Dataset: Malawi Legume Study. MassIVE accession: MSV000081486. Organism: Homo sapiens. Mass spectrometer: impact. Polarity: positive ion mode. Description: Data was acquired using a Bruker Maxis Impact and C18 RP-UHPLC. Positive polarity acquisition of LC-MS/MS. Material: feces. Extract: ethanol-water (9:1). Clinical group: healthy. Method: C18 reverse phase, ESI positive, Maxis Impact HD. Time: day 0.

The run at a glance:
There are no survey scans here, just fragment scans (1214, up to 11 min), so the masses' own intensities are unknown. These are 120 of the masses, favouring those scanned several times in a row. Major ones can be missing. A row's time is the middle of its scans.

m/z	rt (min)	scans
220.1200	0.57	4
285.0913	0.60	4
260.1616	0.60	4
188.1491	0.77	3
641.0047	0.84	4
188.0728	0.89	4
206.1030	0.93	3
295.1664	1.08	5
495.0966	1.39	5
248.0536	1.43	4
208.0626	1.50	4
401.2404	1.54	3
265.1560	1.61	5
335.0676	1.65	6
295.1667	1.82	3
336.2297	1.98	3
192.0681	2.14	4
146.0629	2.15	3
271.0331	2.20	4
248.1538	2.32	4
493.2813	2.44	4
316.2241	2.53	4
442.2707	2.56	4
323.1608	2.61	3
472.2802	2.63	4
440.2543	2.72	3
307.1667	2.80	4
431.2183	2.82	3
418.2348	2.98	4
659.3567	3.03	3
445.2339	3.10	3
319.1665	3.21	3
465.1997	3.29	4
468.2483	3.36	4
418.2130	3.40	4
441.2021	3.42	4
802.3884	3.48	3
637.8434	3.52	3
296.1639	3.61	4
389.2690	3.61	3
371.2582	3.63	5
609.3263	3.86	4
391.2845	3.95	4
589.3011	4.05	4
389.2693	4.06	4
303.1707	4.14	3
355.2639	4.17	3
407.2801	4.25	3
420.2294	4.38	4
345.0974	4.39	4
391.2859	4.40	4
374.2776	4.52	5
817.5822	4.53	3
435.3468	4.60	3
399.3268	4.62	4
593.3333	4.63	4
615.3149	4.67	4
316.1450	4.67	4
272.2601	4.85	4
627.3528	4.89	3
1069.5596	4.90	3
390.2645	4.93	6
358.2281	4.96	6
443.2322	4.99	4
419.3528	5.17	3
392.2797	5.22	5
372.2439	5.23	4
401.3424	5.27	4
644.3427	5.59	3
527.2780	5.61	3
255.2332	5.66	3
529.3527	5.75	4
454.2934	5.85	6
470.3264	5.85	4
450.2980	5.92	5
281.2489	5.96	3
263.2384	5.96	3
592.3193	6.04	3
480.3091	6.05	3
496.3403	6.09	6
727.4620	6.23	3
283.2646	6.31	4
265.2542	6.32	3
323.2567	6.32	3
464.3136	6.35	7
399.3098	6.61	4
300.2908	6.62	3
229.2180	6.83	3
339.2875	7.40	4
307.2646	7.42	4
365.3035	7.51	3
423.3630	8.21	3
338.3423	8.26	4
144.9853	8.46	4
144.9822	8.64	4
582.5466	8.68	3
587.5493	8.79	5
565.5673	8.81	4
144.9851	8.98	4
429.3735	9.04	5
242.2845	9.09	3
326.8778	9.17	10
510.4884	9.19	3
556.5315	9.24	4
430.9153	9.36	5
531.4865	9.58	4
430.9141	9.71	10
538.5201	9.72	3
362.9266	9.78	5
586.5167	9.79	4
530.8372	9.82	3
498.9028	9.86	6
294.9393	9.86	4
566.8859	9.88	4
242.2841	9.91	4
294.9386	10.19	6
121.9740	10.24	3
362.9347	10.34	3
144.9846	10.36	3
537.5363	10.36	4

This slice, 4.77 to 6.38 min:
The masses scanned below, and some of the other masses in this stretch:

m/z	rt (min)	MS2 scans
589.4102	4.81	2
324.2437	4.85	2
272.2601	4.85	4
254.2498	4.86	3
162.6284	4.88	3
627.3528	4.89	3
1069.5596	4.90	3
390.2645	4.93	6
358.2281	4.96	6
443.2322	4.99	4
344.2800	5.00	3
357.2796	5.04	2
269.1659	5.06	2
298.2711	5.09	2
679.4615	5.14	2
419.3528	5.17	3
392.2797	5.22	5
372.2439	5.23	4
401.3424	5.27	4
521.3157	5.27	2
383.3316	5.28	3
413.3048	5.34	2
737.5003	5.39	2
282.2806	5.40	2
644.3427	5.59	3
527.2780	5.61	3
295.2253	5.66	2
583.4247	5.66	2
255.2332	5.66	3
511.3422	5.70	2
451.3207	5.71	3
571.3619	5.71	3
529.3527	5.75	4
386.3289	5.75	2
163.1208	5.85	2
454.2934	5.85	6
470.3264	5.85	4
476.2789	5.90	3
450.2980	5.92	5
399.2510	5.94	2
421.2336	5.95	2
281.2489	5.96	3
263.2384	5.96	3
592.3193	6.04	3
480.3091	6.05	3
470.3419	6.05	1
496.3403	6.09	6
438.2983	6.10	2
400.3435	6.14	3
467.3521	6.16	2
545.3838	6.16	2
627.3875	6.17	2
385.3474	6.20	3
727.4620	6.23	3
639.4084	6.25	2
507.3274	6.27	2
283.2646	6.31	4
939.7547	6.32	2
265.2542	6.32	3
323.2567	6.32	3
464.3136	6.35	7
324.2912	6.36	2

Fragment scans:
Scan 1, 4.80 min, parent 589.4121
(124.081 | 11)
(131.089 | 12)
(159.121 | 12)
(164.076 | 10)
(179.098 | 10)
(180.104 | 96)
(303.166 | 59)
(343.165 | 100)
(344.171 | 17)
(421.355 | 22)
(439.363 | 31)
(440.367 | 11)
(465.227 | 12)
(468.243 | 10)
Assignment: Ion formula C35H57O7+; adduct and structure open. This scan alone may not settle the call. Some main peaks are unassigned, so the spectrum may be mixed.

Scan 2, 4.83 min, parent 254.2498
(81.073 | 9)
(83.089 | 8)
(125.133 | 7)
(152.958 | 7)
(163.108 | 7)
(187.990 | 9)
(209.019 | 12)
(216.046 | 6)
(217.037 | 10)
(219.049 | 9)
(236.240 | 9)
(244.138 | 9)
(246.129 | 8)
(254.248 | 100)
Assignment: Tentative composition C16H32NO+. This scan alone may not settle the call.

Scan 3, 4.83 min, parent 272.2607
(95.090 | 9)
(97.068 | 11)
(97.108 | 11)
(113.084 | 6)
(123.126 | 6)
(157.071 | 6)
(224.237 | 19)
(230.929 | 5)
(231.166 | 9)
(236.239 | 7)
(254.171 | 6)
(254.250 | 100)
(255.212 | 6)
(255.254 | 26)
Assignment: Ion formula C16H34NO2+; adduct and structure open. This scan alone may not settle the call.

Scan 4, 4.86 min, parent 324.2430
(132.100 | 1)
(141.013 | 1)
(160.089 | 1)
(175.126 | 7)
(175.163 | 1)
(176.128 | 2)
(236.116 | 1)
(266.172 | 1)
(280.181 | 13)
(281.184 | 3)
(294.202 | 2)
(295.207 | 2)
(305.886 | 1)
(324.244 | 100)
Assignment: Likely 4-[4-(diethylamino)benzenecarboximidoyl]-N,N-diethylaniline, CCN(CC)c1ccc(C(=N)c2ccc(N(CC)CC)cc2)cc1 (C21H29N3, [M+H]+).

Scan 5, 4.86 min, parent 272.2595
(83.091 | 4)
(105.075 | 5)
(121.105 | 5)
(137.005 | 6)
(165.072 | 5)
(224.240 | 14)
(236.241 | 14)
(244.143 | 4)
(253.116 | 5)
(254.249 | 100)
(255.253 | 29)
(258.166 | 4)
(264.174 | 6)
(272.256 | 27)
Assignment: Ion C16H34NO2+, likely [M+H]+ of C16H33NO2; structure open. This scan alone may not settle the call.
Fragment ions:
272.256 = precursor
254.249 = C16H32NO+ (loss of H2O)

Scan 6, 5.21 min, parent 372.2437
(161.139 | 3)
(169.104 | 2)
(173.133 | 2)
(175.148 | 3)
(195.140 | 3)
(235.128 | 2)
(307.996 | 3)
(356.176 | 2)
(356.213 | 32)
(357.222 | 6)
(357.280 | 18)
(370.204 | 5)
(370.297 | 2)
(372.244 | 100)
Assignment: Ion formula C25H30N3+; adduct and structure open.
Fragment ions:
372.244 = precursor
356.213 = C24H26N3+ (loss of CH4)
175.148 = C13H19+
173.133 = C13H17+

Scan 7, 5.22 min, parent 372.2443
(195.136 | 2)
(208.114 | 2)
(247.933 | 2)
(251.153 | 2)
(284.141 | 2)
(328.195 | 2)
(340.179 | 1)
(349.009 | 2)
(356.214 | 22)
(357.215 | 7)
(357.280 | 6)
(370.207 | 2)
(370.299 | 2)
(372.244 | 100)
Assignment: Ion formula C25H30N3+; adduct and structure open. Likely class: Benzene and substituted derivatives.
Fragment ions:
372.244 = precursor
356.214 = C24H26N3+ (loss of CH4)
251.153 = C17H19N2+

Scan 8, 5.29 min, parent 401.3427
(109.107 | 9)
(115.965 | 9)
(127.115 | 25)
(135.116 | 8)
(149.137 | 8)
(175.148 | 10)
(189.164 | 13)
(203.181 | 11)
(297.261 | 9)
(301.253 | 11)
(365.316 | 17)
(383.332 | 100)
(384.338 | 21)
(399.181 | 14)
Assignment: Ion formula C27H45O2+; adduct and structure open.
Fragment ions:
383.332 = C27H43O+ (loss of H2O)
301.253 = C21H33O+
203.181 = C15H23+
189.164 = C14H21+
175.148 = C13H19+
135.116 = C10H15+

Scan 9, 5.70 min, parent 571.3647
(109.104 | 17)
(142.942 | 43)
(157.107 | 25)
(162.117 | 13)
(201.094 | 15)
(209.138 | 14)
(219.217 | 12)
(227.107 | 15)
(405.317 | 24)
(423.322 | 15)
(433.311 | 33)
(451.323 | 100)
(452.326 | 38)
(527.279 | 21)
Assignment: Tentative composition C34H51O7+.
Candidates for C34H50O7 [M+H]+, with the chance of each:
Tyromycic acid b, CC(=O)OC1C2=C(CCC3C(C)(C)C(=O)CCC23C)C2(C)CCC(C(C)CCC=C(C)C(=O)O)C2(C)C1OC(C)=O: 0.13
3alpha,22-diacetoxy-7-oxolanosta-8,24-dien-26-oic acid, CC(=O)OC(CC=C(C)C(=O)O)C(C)C1CCC2(C)C3=C(CCC12C)C1(C)CCC(OC(C)=O)C(C)(C)C1CC3=O: 0.11
other: 0.76
Fragment ions:
451.323 = C30H43O3+
433.311 = C30H41O2+
405.317 = C29H41O+
227.107 = C15H15O2+
209.138 = C9H21O5+

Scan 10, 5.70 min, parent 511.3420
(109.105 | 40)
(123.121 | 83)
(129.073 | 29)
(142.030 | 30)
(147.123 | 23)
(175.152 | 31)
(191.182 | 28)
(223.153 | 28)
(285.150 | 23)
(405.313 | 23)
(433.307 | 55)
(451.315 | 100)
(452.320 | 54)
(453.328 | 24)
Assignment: Tentative composition C32H47O5+. Some main peaks are unassigned, so the spectrum may be mixed.

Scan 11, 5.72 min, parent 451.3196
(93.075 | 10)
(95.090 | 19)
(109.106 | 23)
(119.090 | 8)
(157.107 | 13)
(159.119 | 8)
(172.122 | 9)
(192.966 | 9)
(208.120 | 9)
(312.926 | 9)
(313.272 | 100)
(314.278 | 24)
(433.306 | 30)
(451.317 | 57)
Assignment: Tentative composition C30H43O3+. This scan alone may not settle the call.

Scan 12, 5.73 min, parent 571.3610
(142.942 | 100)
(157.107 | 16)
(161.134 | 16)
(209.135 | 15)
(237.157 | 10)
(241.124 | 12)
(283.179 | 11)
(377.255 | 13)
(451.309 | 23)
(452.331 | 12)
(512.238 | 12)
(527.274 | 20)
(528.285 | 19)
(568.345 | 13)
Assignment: Tentative composition C34H51O7+. This scan alone may not settle the call. Some main peaks are unassigned, so the spectrum may be mixed.

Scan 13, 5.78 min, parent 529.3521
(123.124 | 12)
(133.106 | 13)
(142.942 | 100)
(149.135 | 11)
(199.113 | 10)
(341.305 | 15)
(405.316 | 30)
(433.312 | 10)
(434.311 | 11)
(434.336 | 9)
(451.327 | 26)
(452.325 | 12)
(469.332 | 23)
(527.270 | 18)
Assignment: Tentative composition C32H49O6+. Some main peaks are unassigned, so the spectrum may be mixed.

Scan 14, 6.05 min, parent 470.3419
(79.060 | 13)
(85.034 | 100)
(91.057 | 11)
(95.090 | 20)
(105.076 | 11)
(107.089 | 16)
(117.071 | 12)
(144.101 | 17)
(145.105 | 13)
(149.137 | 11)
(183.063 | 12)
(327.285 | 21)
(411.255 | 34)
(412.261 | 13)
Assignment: Fragments with one fitting formula: 117.071 C9H9+. No formula scored well. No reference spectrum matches.

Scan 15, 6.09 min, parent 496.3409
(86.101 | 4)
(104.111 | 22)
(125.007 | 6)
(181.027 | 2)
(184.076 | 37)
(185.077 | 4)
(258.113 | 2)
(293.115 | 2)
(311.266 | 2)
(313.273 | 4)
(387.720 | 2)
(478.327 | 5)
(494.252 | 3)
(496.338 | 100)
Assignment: Ion formula C24H51NO7P+; adduct and structure open.
Fragment ions:
496.338 = precursor
478.327 = C24H49NO6P+ (loss of H2O)
313.273 = C19H37O3+
184.076 = C12H10NO+
181.027 = C5H10O5P+

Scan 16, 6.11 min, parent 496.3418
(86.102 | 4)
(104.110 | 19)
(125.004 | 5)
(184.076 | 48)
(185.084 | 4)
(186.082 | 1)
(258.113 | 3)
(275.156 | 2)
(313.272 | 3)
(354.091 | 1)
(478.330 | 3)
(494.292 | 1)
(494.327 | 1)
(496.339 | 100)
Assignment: Ion formula C24H51NO7P+; adduct and structure open. Likely class: Glycerophospholipids.
Fragment ions:
496.339 = precursor
478.330 = C24H49NO6P+ (loss of H2O)
313.272 = C19H37O3+
184.076 = C12H10NO+

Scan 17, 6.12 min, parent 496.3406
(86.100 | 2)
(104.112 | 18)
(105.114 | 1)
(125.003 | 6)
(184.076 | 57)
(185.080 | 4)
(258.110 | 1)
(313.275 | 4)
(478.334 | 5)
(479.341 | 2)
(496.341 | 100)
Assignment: LPC 16:0, C24H51NO7P, [M]+ (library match). Branching and the place of the chain on the backbone are not determined.
Fragment ions:
496.341 = precursor
313.275 = C19H37O3+
258.110 = C8H21NO6P+
184.076 = C12H10NO+

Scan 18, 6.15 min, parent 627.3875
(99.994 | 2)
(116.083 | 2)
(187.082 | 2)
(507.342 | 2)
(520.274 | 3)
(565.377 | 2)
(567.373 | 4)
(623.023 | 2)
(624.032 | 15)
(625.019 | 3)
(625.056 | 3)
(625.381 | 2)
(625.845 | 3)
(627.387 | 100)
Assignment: Tentative composition C35H56NaO8+.

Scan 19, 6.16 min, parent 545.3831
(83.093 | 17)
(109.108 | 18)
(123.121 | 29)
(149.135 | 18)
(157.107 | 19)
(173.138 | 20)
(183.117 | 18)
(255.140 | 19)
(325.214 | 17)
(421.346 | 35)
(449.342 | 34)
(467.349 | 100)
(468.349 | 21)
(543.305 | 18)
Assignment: Ion formula C33H53O6+; adduct and structure open. Some main peaks are unassigned, so the spectrum may be mixed.

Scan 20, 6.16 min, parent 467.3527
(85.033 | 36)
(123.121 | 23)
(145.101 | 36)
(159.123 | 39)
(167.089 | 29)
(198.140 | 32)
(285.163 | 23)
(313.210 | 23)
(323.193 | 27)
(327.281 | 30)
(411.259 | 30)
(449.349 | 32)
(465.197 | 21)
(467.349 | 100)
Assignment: Tentative composition C31H47O3+. May be an in-source fragment. Some main peaks are unassigned, so the spectrum may be mixed.

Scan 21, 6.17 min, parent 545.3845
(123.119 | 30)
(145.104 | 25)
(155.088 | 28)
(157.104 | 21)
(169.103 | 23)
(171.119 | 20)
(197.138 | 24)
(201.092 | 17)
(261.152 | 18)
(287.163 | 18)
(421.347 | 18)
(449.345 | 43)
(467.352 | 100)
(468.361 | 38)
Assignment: Ion formula C33H53O6+; adduct and structure open.
Fragment ions:
467.352 = C31H47O3+ (loss of C2H6O3)
449.345 = C31H45O2+
421.347 = C30H45O+
287.163 = C18H23O3+
201.092 = C13H13O2+

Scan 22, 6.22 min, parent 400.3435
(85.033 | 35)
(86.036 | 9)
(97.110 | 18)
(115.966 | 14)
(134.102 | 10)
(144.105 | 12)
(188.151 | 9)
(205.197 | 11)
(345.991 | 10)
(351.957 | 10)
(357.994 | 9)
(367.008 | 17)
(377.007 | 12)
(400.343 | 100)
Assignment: Tentative composition C23H46NO4+.

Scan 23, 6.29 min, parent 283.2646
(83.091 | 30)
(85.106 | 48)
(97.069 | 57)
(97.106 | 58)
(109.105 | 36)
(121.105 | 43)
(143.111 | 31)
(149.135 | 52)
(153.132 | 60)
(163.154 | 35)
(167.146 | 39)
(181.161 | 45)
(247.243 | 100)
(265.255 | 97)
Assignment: Ion formula C18H35O2+; adduct and structure open. This scan alone may not settle the call. Some main peaks are unassigned, so the spectrum may be mixed.

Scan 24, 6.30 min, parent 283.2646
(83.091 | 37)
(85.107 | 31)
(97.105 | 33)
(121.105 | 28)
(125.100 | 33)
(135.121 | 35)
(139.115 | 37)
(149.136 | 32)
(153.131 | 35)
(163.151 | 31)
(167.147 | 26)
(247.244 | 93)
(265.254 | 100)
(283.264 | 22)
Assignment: Likely the lipid FA 18:1 (C18H34O2, [M+H]+). Some main peaks are unassigned, so the spectrum may be mixed.

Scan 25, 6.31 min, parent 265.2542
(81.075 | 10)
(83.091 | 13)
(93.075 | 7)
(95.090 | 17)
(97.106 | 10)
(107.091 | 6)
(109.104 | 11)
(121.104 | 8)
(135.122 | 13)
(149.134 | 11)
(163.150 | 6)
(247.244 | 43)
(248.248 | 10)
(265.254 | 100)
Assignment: Elutes with scan 24, and the two masses fit one molecule, C18H34O2, as [M+H]+ there and [M+H-H2O]+ here. That would make the ion C18H33O+.

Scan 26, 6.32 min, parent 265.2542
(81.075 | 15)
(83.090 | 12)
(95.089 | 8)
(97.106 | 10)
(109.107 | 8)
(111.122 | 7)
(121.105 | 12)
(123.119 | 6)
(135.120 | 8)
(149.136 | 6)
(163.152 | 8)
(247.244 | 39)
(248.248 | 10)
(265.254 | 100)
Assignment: Elutes with scan 24, and the two masses fit one molecule, C18H34O2, as [M+H]+ there and [M+H-H2O]+ here. The ion is then C18H33O+.

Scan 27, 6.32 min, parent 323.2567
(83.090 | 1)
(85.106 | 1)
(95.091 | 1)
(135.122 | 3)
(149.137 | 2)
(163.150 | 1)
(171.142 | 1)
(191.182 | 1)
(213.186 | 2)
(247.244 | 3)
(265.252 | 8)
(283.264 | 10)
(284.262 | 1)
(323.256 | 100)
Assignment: Tentative composition C20H35O3+. This scan alone may not settle the call.
Fragment ions:
323.256 = precursor
265.252 = C18H33O+ (loss of C2H2O2)
213.186 = C13H25O2+

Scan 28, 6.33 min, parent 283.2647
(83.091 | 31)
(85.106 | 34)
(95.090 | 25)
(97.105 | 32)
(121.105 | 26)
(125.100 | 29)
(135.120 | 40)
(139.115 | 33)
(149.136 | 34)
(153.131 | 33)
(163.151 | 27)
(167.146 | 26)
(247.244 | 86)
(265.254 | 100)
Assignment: Ion formula C18H35O2+; adduct and structure open. This scan alone may not settle the call. Some main peaks are unassigned, so the spectrum may be mixed.

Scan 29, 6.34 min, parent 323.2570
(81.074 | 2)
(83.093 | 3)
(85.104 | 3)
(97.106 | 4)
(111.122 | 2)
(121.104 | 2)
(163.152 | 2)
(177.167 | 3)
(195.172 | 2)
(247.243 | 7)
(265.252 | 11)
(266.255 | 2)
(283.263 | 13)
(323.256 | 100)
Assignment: Ion formula C20H35O3+; adduct and structure open. This scan alone may not settle the call.
Candidates for C20H34O3 [M+H]+, with the chance of each:
oxiren-2-yl (Z)-octadec-9-enoate, CCCCCCCCC=CCCCCCCCC(=O)OC1=CO1: 0.19
3-[(E)-hexadec-1-enyl]oxolane-2,5-dione, CCCCCCCCCCCCCCC=CC1CC(=O)OC1=O: 0.09
3-hexadec-8-enyloxolane-2,5-dione, CCCCCCCC=CCCCCCCCC1CC(=O)OC1=O: 0.03
other: 0.69
Fragment ions:
323.256 = precursor
265.252 = C18H33O+ (loss of C2H2O2)
247.243 = C18H31+ (loss of C2H4O3)

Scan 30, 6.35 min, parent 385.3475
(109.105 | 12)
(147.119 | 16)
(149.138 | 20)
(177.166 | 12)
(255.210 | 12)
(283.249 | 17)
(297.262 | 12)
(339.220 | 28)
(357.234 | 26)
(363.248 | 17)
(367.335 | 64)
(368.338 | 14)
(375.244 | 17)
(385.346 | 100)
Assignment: Ion formula C27H45O+; adduct and structure open. Some main peaks are unassigned, so the spectrum may be mixed.

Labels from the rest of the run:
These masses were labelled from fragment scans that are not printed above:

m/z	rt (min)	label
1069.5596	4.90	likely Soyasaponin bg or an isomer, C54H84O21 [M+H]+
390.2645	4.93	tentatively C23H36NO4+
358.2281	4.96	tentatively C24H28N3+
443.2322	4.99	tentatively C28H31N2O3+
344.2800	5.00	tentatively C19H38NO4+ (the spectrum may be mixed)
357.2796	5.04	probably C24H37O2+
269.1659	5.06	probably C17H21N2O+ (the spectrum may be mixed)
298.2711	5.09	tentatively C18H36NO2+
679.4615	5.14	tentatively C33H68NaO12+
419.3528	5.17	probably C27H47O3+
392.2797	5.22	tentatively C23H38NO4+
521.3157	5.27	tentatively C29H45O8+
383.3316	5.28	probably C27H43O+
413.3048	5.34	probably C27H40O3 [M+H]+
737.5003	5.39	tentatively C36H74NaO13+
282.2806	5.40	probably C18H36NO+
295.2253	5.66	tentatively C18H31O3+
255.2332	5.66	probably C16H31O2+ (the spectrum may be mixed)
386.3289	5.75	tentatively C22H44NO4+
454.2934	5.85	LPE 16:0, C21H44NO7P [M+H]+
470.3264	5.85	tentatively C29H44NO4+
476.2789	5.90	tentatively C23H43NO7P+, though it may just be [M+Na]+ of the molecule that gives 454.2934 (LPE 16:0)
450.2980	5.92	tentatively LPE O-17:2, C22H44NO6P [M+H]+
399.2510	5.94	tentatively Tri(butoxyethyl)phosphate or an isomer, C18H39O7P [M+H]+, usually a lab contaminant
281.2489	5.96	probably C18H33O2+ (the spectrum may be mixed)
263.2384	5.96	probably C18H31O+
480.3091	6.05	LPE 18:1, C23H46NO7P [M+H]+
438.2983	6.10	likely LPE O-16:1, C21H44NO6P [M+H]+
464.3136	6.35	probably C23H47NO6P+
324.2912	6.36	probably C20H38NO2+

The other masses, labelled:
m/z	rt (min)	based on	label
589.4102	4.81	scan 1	probably C35H57O7+ (the spectrum may be mixed)
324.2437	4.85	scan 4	likely 4-[4-(diethylamino)benzenecarboximidoyl]-N,N-diethylaniline, C21H29N3 [M+H]+, usually a lab contaminant
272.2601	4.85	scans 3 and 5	probably C16H33NO2 [M+H]+
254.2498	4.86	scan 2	tentatively C16H32NO+
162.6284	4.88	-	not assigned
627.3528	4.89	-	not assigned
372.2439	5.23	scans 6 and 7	C25H30N3+
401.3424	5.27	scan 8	C27H45O2+
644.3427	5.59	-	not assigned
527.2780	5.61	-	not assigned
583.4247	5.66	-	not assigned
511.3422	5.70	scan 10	tentatively C32H47O5+ (the spectrum may be mixed)
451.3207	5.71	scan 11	tentatively C30H43O3+
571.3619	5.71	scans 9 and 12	tentatively C34H51O7+
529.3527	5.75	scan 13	tentatively C32H49O6+ (the spectrum may be mixed)
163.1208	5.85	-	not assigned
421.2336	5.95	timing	probably [M+Na]+ of the molecule that gives 399.2510 (tentatively Tri(butoxyethyl)phosphate or an isomer), usually a lab contaminant
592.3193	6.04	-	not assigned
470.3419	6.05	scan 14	not assigned
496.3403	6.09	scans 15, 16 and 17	putatively LPC 16:0, C24H51NO7P [M]+
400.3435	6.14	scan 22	tentatively C23H46NO4+
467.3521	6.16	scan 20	tentatively C31H47O3+ (the spectrum may be mixed)
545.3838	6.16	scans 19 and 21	probably C33H53O6+ (the spectrum may be mixed)
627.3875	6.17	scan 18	tentatively C35H56NaO8+
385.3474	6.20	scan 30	probably C27H45O+ (the spectrum may be mixed)
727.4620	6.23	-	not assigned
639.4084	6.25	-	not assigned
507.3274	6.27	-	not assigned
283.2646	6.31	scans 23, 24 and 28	likely FA 18:1, C18H34O2 [M+H]+ (the spectrum may be mixed)
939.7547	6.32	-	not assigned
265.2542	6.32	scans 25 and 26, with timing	probably [M+H-H2O]+ of the molecule that gives 283.2646 (likely FA 18:1)
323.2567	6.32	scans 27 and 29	tentatively C20H35O3+

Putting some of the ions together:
- At 5.94 min, 2 masses probably come from one molecule, tentatively Tri(butoxyethyl)phosphate or an isomer (C18H39O7P), usually a lab contaminant: 399.2510 [M+H]+ and 421.2336 [M+Na]+.
- At 6.31 min, 2 masses probably come from one molecule, likely FA 18:1 (C18H34O2): 283.2646 [M+H]+ and 265.2542 [M+H-H2O]+.